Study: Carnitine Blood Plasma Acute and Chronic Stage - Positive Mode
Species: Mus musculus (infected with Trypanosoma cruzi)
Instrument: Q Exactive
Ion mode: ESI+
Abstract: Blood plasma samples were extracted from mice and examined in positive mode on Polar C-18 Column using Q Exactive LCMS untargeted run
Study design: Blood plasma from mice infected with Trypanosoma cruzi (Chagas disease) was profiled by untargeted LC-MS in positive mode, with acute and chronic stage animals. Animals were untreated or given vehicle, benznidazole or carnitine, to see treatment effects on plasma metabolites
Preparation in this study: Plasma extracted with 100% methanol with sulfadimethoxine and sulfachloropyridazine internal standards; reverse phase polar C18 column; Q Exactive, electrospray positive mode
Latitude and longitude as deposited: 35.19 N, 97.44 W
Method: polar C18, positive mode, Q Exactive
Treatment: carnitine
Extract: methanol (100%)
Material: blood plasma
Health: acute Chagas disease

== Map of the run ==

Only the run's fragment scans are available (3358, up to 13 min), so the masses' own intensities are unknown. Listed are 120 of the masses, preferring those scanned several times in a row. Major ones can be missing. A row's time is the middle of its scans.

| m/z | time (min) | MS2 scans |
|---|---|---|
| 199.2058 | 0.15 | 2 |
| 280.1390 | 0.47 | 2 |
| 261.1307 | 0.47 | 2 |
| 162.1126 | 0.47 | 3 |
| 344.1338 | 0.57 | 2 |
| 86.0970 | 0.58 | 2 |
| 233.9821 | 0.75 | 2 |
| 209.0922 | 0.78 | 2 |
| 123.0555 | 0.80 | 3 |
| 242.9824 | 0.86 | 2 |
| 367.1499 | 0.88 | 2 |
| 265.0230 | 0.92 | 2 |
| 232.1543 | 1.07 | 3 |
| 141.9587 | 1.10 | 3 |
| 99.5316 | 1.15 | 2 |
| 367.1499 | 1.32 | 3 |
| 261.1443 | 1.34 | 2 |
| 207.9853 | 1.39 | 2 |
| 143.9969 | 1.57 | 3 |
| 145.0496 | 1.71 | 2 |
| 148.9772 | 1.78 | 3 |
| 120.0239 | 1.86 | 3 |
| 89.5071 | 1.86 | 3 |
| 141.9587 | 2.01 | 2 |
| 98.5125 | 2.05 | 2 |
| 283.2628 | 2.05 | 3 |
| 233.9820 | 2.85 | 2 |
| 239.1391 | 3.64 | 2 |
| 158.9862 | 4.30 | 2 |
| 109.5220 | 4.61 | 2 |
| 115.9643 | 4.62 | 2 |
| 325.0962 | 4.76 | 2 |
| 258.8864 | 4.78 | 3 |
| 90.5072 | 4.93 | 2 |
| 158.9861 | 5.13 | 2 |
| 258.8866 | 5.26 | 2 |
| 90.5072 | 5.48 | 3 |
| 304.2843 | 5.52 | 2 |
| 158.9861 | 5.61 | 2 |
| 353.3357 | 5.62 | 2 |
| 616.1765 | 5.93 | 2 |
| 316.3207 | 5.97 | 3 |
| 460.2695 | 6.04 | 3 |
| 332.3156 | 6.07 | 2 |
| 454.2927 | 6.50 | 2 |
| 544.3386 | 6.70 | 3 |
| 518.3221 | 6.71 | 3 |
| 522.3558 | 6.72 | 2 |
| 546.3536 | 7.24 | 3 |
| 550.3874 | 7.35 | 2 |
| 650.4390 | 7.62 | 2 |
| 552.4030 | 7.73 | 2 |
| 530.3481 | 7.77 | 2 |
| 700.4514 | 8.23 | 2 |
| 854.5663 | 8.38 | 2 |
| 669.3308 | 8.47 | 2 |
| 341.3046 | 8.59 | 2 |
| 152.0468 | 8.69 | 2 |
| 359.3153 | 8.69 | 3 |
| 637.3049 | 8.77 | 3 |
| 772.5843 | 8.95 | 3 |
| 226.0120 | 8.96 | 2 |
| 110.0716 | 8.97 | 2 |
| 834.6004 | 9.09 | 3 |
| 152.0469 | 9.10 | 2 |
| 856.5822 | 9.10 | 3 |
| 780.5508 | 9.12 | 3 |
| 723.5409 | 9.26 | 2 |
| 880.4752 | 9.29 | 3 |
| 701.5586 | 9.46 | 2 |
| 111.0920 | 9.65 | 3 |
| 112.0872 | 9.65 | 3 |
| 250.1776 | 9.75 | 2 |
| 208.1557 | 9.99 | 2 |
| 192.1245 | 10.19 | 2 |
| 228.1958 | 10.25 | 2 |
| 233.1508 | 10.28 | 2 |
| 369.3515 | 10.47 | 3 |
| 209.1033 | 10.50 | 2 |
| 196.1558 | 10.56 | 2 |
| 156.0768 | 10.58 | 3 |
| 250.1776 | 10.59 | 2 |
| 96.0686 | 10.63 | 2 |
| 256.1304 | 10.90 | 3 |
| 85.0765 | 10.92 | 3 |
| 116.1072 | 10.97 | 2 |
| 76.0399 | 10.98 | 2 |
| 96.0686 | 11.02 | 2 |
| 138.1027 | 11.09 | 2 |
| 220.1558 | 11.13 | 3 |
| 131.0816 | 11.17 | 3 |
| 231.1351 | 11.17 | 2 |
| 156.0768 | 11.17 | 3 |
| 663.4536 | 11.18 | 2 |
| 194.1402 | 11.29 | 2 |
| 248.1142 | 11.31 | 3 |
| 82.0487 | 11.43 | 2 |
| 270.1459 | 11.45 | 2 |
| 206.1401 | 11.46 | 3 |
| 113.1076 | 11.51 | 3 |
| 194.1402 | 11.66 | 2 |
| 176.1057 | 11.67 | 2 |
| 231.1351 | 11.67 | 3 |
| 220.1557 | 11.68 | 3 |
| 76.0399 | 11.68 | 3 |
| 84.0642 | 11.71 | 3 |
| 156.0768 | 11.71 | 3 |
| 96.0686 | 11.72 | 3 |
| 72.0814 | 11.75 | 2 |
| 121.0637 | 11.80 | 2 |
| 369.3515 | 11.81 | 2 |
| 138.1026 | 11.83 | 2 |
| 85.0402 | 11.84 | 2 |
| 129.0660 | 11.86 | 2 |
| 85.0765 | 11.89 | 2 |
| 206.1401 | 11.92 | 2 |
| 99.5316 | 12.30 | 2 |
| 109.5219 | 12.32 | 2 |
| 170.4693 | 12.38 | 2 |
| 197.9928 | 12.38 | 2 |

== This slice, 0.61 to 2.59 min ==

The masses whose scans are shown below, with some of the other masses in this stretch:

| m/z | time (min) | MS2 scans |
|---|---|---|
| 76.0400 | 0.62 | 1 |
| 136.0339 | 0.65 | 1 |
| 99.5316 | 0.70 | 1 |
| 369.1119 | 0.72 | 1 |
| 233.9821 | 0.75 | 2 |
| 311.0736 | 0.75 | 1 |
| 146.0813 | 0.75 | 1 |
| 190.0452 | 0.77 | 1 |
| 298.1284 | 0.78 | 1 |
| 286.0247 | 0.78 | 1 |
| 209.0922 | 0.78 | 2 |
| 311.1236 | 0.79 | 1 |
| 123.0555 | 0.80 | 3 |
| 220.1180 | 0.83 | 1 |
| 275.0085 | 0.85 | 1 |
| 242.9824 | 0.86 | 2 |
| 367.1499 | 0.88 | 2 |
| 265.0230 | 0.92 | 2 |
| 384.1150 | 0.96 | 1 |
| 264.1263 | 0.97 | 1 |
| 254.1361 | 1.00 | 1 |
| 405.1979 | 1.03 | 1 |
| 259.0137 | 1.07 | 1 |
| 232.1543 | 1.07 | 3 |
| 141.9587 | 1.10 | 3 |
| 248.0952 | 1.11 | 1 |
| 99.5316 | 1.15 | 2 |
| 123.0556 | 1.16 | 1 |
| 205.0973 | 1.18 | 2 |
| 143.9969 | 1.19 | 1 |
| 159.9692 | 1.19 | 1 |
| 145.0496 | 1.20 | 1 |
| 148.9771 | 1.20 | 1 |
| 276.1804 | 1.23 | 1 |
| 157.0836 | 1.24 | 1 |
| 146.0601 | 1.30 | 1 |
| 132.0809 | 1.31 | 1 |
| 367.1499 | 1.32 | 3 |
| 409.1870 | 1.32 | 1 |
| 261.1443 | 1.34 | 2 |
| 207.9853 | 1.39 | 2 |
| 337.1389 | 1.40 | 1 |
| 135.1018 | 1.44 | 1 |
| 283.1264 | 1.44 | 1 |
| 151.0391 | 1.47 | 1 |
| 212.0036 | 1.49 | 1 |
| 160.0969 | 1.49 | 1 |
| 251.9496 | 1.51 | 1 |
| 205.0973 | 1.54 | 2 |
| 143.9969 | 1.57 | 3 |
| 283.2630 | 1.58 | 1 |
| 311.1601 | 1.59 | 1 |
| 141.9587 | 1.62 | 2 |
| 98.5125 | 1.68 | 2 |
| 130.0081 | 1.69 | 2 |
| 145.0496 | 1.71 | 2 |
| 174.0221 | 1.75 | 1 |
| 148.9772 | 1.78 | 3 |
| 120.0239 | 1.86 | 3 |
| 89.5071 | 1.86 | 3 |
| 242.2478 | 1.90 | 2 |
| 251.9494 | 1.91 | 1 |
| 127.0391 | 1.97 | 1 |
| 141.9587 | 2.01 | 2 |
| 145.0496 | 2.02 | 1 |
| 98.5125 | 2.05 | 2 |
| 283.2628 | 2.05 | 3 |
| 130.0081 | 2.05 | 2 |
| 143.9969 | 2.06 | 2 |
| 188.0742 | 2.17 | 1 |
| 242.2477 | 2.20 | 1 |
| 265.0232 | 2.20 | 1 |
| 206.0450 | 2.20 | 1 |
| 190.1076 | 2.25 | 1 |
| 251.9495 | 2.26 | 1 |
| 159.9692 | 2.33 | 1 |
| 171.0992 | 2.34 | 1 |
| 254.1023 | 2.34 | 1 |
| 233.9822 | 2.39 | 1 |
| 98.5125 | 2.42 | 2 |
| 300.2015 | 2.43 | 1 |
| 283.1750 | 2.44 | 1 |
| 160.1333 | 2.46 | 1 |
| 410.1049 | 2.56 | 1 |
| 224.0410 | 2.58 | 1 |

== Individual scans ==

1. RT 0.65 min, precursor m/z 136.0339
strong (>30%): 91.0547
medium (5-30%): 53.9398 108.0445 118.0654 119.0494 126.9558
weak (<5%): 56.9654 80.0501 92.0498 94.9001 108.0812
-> Small ions: 91.0547 C7H7+.

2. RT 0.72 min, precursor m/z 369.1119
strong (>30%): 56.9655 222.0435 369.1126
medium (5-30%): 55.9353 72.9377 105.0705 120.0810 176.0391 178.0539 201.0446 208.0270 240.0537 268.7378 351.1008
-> Small ions: 120.0810 C8H10N+, 105.0705 C8H9+.

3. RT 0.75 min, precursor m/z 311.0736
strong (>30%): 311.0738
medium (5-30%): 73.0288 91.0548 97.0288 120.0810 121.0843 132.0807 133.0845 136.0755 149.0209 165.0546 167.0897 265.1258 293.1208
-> Precursor loses C6H10O5 to 149.0209. Small ions: 132.0807 C9H10N+, 120.0810 C8H10N+, 97.0288 C5H5O2+, 91.0548 C7H7+, 73.0288 C3H5O2+.

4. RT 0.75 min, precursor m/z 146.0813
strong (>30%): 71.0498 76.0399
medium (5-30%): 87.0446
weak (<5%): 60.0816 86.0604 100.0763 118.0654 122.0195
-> Precursor loses C2H5NO2 to 71.0498. Fragments: 87.0446 C4H7O2+, 76.0399 C2H6NO2+, 71.0498 C4H7O+. Tentatively N-Isobutyrylglycine, CC(C)C(=O)NCC(=O)O (C6H11NO3, [M+H]+). (p = 0.66). Class: Carboxylic acids and derivatives.
Structure candidates for C6H11NO3 [M+H]+, most likely first:
- N-Isobutyrylglycine, CC(C)C(=O)NCC(=O)O: 0.66
- N-butyrylglycine, CCCC(=O)NCC(=O)O: 0.11
- not listed: 0.23

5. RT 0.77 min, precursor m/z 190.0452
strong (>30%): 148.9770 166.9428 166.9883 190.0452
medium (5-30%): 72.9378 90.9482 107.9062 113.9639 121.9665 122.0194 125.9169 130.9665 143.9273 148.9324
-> Appears at about the same time as scan 4, and the two masses fit one molecule, C6H11NO3, as [M+H]+ there and [M+2Na-H]+ here. From this scan alone: Not annotated.

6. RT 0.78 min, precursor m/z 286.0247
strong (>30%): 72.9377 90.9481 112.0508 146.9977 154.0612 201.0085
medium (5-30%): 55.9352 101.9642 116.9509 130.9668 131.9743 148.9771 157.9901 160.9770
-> Likely inorganic or metal-containing ion. (p = 0.80)

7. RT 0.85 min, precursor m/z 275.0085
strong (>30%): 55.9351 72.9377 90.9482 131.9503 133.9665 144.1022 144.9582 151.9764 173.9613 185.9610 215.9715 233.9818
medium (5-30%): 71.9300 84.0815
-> Likely inorganic or metal-containing ion. (p = 0.80)

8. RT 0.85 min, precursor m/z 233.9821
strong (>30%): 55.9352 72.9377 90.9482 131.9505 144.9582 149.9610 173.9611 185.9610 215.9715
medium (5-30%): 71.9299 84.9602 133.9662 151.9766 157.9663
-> Likely inorganic or metal-containing ion. (p = 0.80)

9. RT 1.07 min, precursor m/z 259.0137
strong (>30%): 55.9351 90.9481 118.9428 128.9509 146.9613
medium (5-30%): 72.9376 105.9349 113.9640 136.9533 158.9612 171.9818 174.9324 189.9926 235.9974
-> Likely inorganic or metal-containing ion. (p = 0.80)

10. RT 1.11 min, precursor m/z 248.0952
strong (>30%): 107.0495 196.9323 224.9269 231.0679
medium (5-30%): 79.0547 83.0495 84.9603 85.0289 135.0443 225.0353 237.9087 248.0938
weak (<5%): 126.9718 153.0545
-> Ion formula C10H18NO4S+; adduct and structure open. A better scan would help confirm this.

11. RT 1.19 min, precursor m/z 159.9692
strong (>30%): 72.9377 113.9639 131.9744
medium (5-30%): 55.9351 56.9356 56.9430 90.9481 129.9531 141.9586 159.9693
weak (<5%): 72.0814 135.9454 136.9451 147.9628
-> Likely inorganic or metal-containing ion. (p = 0.80)

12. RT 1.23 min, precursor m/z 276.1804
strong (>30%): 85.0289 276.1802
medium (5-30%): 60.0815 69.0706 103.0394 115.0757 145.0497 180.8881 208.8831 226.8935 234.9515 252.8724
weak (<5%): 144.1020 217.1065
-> Peaks explained: 145.0497 C6H9O4+, 115.0757 C6H11O2+, 103.0394 C4H7O3+, 85.0289 C4H5O2+, 69.0706 C5H9+, 60.0815 C3H10N+. Level 3: CAR 6:0;O | C13H25NO5 | [M+H]+.

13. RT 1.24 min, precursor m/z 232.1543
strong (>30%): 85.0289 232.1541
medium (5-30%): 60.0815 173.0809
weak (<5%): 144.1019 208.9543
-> Fragments: 173.0809 C8H13O4+, 144.1019 C7H14NO2+, 85.0289 C4H5O2+, 60.0815 C3H10N+. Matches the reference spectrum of CAR 4:0: C11H22NO4, ion [M]+. The spectrum gives chain length, not branching or attachment site. Compound class: acylcarnitine.

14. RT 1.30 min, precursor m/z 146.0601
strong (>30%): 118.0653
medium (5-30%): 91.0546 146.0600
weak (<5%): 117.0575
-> Ion formula C9H8NO+; adduct and structure open. May be an in-source fragment. (p = 1.00)

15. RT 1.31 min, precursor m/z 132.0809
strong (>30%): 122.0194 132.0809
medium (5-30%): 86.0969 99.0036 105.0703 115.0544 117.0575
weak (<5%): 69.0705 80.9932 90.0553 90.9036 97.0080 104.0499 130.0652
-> Precursor loses NH3 to 115.0544, HCN to 105.0703. Assigned product ions: 115.0544 C9H7+, 105.0703 C8H9+, 104.0499 C7H6N+. Ion formula C9H10N+; adduct and structure open.

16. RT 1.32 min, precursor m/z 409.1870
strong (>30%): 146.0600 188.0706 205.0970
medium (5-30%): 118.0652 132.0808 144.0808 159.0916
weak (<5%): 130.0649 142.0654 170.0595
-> Peaks explained: 205.0970 C11H13N2O2+, 188.0706 C11H10NO2+, 146.0600 C9H8NO+, 118.0652 C8H8N+. Ion formula C22H25N4O4+; adduct and structure open. (p = 0.99) Class: Indoles and derivatives.

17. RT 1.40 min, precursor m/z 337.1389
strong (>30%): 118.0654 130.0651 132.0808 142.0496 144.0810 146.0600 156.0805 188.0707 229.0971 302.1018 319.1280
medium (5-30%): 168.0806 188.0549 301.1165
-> Assigned product ions: 188.0707 C11H10NO2+, 146.0600 C9H8NO+. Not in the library, but it fragments like 1-beta-D-Glucopyranosyl-L-tryptophan (NC(Cc1cn(C2OC(CO)C(O)C(O)C2O)c2ccccc12)C(=O)O) offset by -30.0106 = -CH2O. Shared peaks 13, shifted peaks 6. Ion C16H21N2O6+, neutral C16H20N2O6. The formula is firmer than the structure.

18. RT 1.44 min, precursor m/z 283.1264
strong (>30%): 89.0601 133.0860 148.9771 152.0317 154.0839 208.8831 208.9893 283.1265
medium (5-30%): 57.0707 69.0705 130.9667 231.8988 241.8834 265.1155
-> Precursor loses H2O to 265.1155, C5H7NO3 to 154.0839. [M+Na]+ of C11H20N2O5; a weak lead is gamma-Glutamylleucine, CC(C)CC(NC(=O)CCC(N)C(=O)O)C(=O)O or something close to it. (p = 0.53) Class: Carboxylic acids and derivatives. Another ion of the same compound would help confirm this.

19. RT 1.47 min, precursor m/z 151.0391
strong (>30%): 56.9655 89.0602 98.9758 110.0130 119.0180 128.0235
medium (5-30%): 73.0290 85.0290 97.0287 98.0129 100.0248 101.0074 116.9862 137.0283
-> Small ions: 97.0287 C5H5O2+, 89.0602 C4H9O2+, 85.0290 C4H5O2+, 73.0290 C3H5O2+.

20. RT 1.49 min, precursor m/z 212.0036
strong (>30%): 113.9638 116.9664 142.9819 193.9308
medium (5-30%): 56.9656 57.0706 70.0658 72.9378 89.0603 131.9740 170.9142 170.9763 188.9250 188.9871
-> Likely inorganic or metal-containing ion. (p = 0.80)

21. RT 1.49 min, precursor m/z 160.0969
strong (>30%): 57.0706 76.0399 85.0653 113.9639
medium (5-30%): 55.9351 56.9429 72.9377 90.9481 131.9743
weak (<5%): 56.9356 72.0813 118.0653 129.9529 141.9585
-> Assigned product ions: 76.0399 C2H6NO2+, 57.0706 C4H9+. Ion C7H14NO3+, likely [M+H]+ of C7H13NO3; structure open. (p = 0.99). Class: Carboxylic acids and derivatives.
Structure candidates for C7H13NO3 [M+H]+, most likely first:
- Gly-C5:0, CCCCC(=O)NCC(=O)O: 0.31
- Isovalerylglycine, CC(C)CC(=O)NCC(=O)O: 0.15
- 2-methylbutyrylglycine, CCC(C)C(=O)NCC(=O)O: 0.05
- not listed: 0.49

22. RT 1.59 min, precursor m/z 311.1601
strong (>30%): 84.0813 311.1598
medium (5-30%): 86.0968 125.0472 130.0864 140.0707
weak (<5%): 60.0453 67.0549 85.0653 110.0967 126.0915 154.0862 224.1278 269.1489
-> Ion C15H23N2O5+, likely [M+H]+ of C15H22N2O5; structure open. (p = 0.97). Class: Carboxylic acids and derivatives.
Structure candidates for C15H22N2O5 [M+H]+, most likely first:
- COc1cn(CCCCC(NC(C)=O)C(=O)O)c(C)cc1=O (in silico): 0.07
- CCc1c(O)c(=O)ccn1CCCCC(NC(C)=O)C(=O)O (in silico): 0.03
- not listed: 0.90

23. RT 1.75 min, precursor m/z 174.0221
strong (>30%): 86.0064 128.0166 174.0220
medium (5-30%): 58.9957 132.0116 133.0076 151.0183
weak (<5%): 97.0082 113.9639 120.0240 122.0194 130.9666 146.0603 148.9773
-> Precursor loses C2H2O to 132.0116, CH2O2 to 128.0166. Assigned product ions: 132.0116 C4H6NO2S+, 128.0166 C5H6NOS+, 86.0064 C3H4NS+, 58.9957 C2H3S+. Ion C6H8NO3S+, likely [M+H]+ of C6H7NO3S; structure open. (p = 0.76).
Structure candidates for C6H7NO3S [M+H]+, most likely first:
- CC(=O)C1=NC(C(=O)O)CS1 (in silico): 0.21
- 7-oxo-4-thia-1-azabicyclo[3.2.0]heptane-2-carboxylic acid, O=C(O)C1CSC2CC(=O)N21: 0.07
- not listed: 0.72

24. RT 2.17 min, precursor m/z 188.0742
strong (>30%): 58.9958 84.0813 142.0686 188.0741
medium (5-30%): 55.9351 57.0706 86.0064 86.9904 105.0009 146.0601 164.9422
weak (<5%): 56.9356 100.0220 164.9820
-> Assigned product ions: 142.0686 C7H12NS+, 84.0813 C5H10N+. Ion formula C8H14NO2S+; adduct and structure open. (p = 0.98) Class: Carboxylic acids and derivatives.

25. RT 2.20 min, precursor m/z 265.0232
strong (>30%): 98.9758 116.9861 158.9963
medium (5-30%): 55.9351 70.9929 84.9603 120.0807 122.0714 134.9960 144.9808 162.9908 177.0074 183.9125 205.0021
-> Probably not a sample metabolite as such: calcium adduct ion, CaC7H13O8+. (p = 0.92)

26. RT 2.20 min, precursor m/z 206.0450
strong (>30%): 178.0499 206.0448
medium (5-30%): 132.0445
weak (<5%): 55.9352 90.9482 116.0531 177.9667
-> Precursor loses CO to 178.0499, C2H2O3 to 132.0445. Peaks explained: 178.0499 C9H8NO3+, 132.0445 C8H6NO+. Likely xanthurenic acid, O=C(O)c1cc(O)c2cccc(O)c2n1 (C10H7NO4, [M+H]+). (p = 0.71). Class: Quinolines and derivatives.
Structure candidates for C10H7NO4 [M+H]+, most likely first:
- xanthurenic acid, O=C(O)c1cc(O)c2cccc(O)c2n1: 0.71
- 6-hydroxykynurenic acid, O=C(O)c1cc(=O)c2cc(O)ccc2[nH]1: 0.04
- not listed: 0.25

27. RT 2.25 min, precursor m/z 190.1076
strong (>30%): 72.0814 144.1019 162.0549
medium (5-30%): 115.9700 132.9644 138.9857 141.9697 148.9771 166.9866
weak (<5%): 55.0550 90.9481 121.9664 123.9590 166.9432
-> Precursor loses CH2O2 to 144.1019. Ion formula C8H16NO4+; adduct and structure open. Some main peaks are unassigned, so the spectrum may be mixed.

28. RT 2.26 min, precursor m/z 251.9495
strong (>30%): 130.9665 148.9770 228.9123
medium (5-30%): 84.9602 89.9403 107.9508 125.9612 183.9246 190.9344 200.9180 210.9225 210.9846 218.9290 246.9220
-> Likely inorganic or metal-containing ion. (p = 0.80)

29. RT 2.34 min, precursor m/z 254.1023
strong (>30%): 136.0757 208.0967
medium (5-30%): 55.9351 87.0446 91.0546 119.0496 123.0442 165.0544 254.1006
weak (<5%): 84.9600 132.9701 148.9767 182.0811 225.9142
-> Precursor loses CH2O2 to 208.0967. Fragment formulas: 208.0967 C11H14NO3+, 136.0757 C8H10NO+, 119.0496 C8H7O+. Tentatively N-Lactoyl-tyrosine (N-Lac-Tyr), CC(O)C(=O)NC(Cc1ccc(O)cc1)C(=O)O (C12H15NO5, [M+H]+). (p = 0.64). Class: Carboxylic acids and derivatives.
Structure candidates for C12H15NO5 [M+H]+, most likely first:
- N-Lactoyl-tyrosine (N-Lac-Tyr), CC(O)C(=O)NC(Cc1ccc(O)cc1)C(=O)O: 0.64
- not listed: 0.36

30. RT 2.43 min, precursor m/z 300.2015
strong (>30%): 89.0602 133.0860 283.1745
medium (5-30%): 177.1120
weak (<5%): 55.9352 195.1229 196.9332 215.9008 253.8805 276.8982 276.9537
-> Likely Hexaethylene glycol, OCCOCCOCCOCCOCCOCCO (C12H26O7, [M+NH4]+). (p = 0.89). Class: Organooxygen compounds. A better scan would help confirm this.
Structure candidates for C12H26O7 [M+NH4]+, most likely first:
- Hexaethylene glycol, OCCOCCOCCOCCOCCOCCO: 0.89
- not listed: 0.11

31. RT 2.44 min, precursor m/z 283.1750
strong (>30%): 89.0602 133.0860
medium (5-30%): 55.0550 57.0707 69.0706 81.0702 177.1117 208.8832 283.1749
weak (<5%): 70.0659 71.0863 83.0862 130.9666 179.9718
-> Elutes with scan 30, and together they fit one molecule, C12H26O7, as [M+NH4]+ there and [M+H]+ here. Assigned ions: 177.1117 C8H17O4+, 133.0860 C6H13O3+, 89.0602 C4H9O2+. Hexaethylene glycol, OCCOCCOCCOCCOCCOCCO; C12H26O7, [M+H]+. No standard was run. (p = 0.92). Class: Organooxygen compounds.
Structure candidates for C12H26O7 [M+H]+, most likely first:
- Hexaethylene glycol, OCCOCCOCCOCCOCCOCCO: 0.92
- not listed: 0.08

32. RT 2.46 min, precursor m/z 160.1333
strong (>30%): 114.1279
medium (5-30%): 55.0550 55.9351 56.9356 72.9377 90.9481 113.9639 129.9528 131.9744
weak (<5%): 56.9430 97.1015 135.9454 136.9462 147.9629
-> Assigned product ions: 114.1279 C7H16N+, 97.1015 C7H13+, 55.0550 C4H7+. Ion formula C8H18NO2+; adduct and structure open. (p = 1.00) Class: Carboxylic acids and derivatives.

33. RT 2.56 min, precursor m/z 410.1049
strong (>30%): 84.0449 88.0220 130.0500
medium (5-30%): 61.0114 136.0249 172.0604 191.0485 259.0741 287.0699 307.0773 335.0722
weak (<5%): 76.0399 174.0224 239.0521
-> Peaks explained: 130.0500 C5H8NO3+, 88.0220 C3H6NS+. Ion C14H24N3O7S2+, likely [M+H]+ of C14H23N3O7S2; structure open. (p = 0.99). Class: Carboxylic acids and derivatives.
Structure candidates for C14H23N3O7S2 [M+H]+, most likely first:
- CSCSCC(NC(=O)CCC(NC(C)=O)C(=O)O)C(=O)NCC(=O)O (in silico): 0.21
- CSCSCC(NC(=O)C(CCC(=O)O)NC(C)=O)C(=O)NCC(=O)O: 0.08
- not listed: 0.71

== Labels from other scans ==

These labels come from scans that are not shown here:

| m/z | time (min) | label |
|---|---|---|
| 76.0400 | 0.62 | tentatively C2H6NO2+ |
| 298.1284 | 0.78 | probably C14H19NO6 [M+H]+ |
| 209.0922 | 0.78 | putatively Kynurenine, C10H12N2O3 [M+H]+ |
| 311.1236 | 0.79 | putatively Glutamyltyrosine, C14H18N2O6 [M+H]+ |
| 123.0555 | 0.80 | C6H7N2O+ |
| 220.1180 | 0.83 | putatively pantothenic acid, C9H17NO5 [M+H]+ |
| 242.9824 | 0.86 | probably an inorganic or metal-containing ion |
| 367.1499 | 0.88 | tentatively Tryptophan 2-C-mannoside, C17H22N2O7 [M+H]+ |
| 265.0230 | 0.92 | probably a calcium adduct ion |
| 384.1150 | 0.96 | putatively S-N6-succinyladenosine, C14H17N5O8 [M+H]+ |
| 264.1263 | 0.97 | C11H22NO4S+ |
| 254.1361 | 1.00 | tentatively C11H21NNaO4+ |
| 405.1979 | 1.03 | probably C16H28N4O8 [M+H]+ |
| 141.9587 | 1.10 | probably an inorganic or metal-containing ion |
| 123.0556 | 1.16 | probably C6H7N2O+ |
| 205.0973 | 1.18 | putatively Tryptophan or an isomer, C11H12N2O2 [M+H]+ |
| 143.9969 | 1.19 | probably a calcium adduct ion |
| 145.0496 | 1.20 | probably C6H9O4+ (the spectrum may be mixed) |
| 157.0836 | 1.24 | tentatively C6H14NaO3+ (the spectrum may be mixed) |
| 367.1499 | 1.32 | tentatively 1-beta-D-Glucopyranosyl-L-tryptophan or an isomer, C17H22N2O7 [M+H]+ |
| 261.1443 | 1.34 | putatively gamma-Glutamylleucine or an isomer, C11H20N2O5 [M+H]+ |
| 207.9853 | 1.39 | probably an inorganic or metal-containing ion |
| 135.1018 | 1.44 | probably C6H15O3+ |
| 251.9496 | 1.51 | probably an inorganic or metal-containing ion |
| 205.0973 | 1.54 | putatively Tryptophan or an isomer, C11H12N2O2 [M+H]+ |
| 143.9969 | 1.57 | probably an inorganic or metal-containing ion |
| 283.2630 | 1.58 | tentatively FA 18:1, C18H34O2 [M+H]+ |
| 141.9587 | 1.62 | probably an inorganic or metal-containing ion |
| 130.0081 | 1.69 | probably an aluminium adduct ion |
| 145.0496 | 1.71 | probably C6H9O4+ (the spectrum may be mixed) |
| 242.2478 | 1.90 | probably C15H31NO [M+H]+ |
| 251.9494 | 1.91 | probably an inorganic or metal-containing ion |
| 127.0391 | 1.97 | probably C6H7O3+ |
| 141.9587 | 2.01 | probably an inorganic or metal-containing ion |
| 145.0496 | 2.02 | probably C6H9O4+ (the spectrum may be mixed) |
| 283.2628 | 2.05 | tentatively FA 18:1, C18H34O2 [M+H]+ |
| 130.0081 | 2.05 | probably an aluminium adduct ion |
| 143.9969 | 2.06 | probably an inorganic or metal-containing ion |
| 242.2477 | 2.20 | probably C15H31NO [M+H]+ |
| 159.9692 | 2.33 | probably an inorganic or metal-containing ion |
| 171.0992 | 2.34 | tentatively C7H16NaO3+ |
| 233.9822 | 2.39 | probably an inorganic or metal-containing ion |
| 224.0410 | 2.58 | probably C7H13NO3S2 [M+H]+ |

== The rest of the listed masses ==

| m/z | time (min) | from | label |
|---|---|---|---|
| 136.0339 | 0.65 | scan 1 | no label |
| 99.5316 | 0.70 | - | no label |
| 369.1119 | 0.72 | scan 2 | no label |
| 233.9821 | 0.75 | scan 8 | probably an inorganic or metal-containing ion |
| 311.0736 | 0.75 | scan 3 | no label |
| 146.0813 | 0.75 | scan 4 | tentatively N-Isobutyrylglycine, C6H11NO3 [M+H]+ |
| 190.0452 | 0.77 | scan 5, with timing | probably [M+2Na-H]+ of the molecule that gives 146.0813 (tentatively N-Isobutyrylglycine) |
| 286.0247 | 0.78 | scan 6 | probably an inorganic or metal-containing ion |
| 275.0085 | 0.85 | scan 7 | probably an inorganic or metal-containing ion |
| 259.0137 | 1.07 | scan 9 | probably an inorganic or metal-containing ion |
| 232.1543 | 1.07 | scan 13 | putatively CAR 4:0, C11H22NO4 [M]+ |
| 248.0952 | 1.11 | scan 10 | probably C10H18NO4S+ |
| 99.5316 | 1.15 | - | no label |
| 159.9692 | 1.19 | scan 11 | probably an inorganic or metal-containing ion |
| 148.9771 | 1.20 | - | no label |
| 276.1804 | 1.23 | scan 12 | CAR 6:0;O, C13H25NO5 [M+H]+ |
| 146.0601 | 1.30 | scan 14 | C9H8NO+ |
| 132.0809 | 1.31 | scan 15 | probably C9H10N+ |
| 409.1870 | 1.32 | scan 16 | C22H25N4O4+ |
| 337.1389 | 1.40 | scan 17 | C16H21N2O6+ |
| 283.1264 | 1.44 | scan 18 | tentatively gamma-Glutamylleucine or an isomer, C11H20N2O5 [M+Na]+ |
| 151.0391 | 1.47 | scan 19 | no label |
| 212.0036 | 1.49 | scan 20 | probably an inorganic or metal-containing ion |
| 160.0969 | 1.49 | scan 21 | probably C7H13NO3 [M+H]+ |
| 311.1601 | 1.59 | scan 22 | probably C15H22N2O5 [M+H]+ |
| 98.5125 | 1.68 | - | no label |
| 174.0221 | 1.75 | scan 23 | probably C6H7NO3S [M+H]+ |
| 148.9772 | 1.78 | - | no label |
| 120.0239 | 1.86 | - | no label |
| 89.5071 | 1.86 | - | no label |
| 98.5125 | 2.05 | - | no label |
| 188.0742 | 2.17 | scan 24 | C8H14NO2S+ |
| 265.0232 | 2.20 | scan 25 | probably a calcium adduct ion |
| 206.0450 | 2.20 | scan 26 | likely xanthurenic acid, C10H7NO4 [M+H]+ |
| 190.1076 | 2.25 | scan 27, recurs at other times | probably C8H16NO4+ (the spectrum may be mixed) (perhaps background, or a peak's tail) |
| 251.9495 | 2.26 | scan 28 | probably an inorganic or metal-containing ion |
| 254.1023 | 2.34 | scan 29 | tentatively N-Lactoyl-tyrosine (N-Lac-Tyr), C12H15NO5 [M+H]+ |
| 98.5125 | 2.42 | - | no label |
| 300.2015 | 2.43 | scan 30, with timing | probably [M+NH4]+ of the molecule that gives 283.1750 (Hexaethylene glycol), usually a lab contaminant |
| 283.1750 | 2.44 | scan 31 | Hexaethylene glycol, C12H26O7 [M+H]+, usually a lab contaminant |
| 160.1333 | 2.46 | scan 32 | C8H18NO2+ |
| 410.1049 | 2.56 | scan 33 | probably C14H23N3O7S2 [M+H]+ |

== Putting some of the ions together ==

- At 0.75 min, 2 masses probably come from one molecule, tentatively N-Isobutyrylglycine (C6H11NO3): 146.0813 [M+H]+ and 190.0452 [M+2Na-H]+.
- At 2.44 min, 2 masses probably come from one molecule, Hexaethylene glycol (C12H26O7), usually a lab contaminant: 283.1750 [M+H]+ and 300.2015 [M+NH4]+.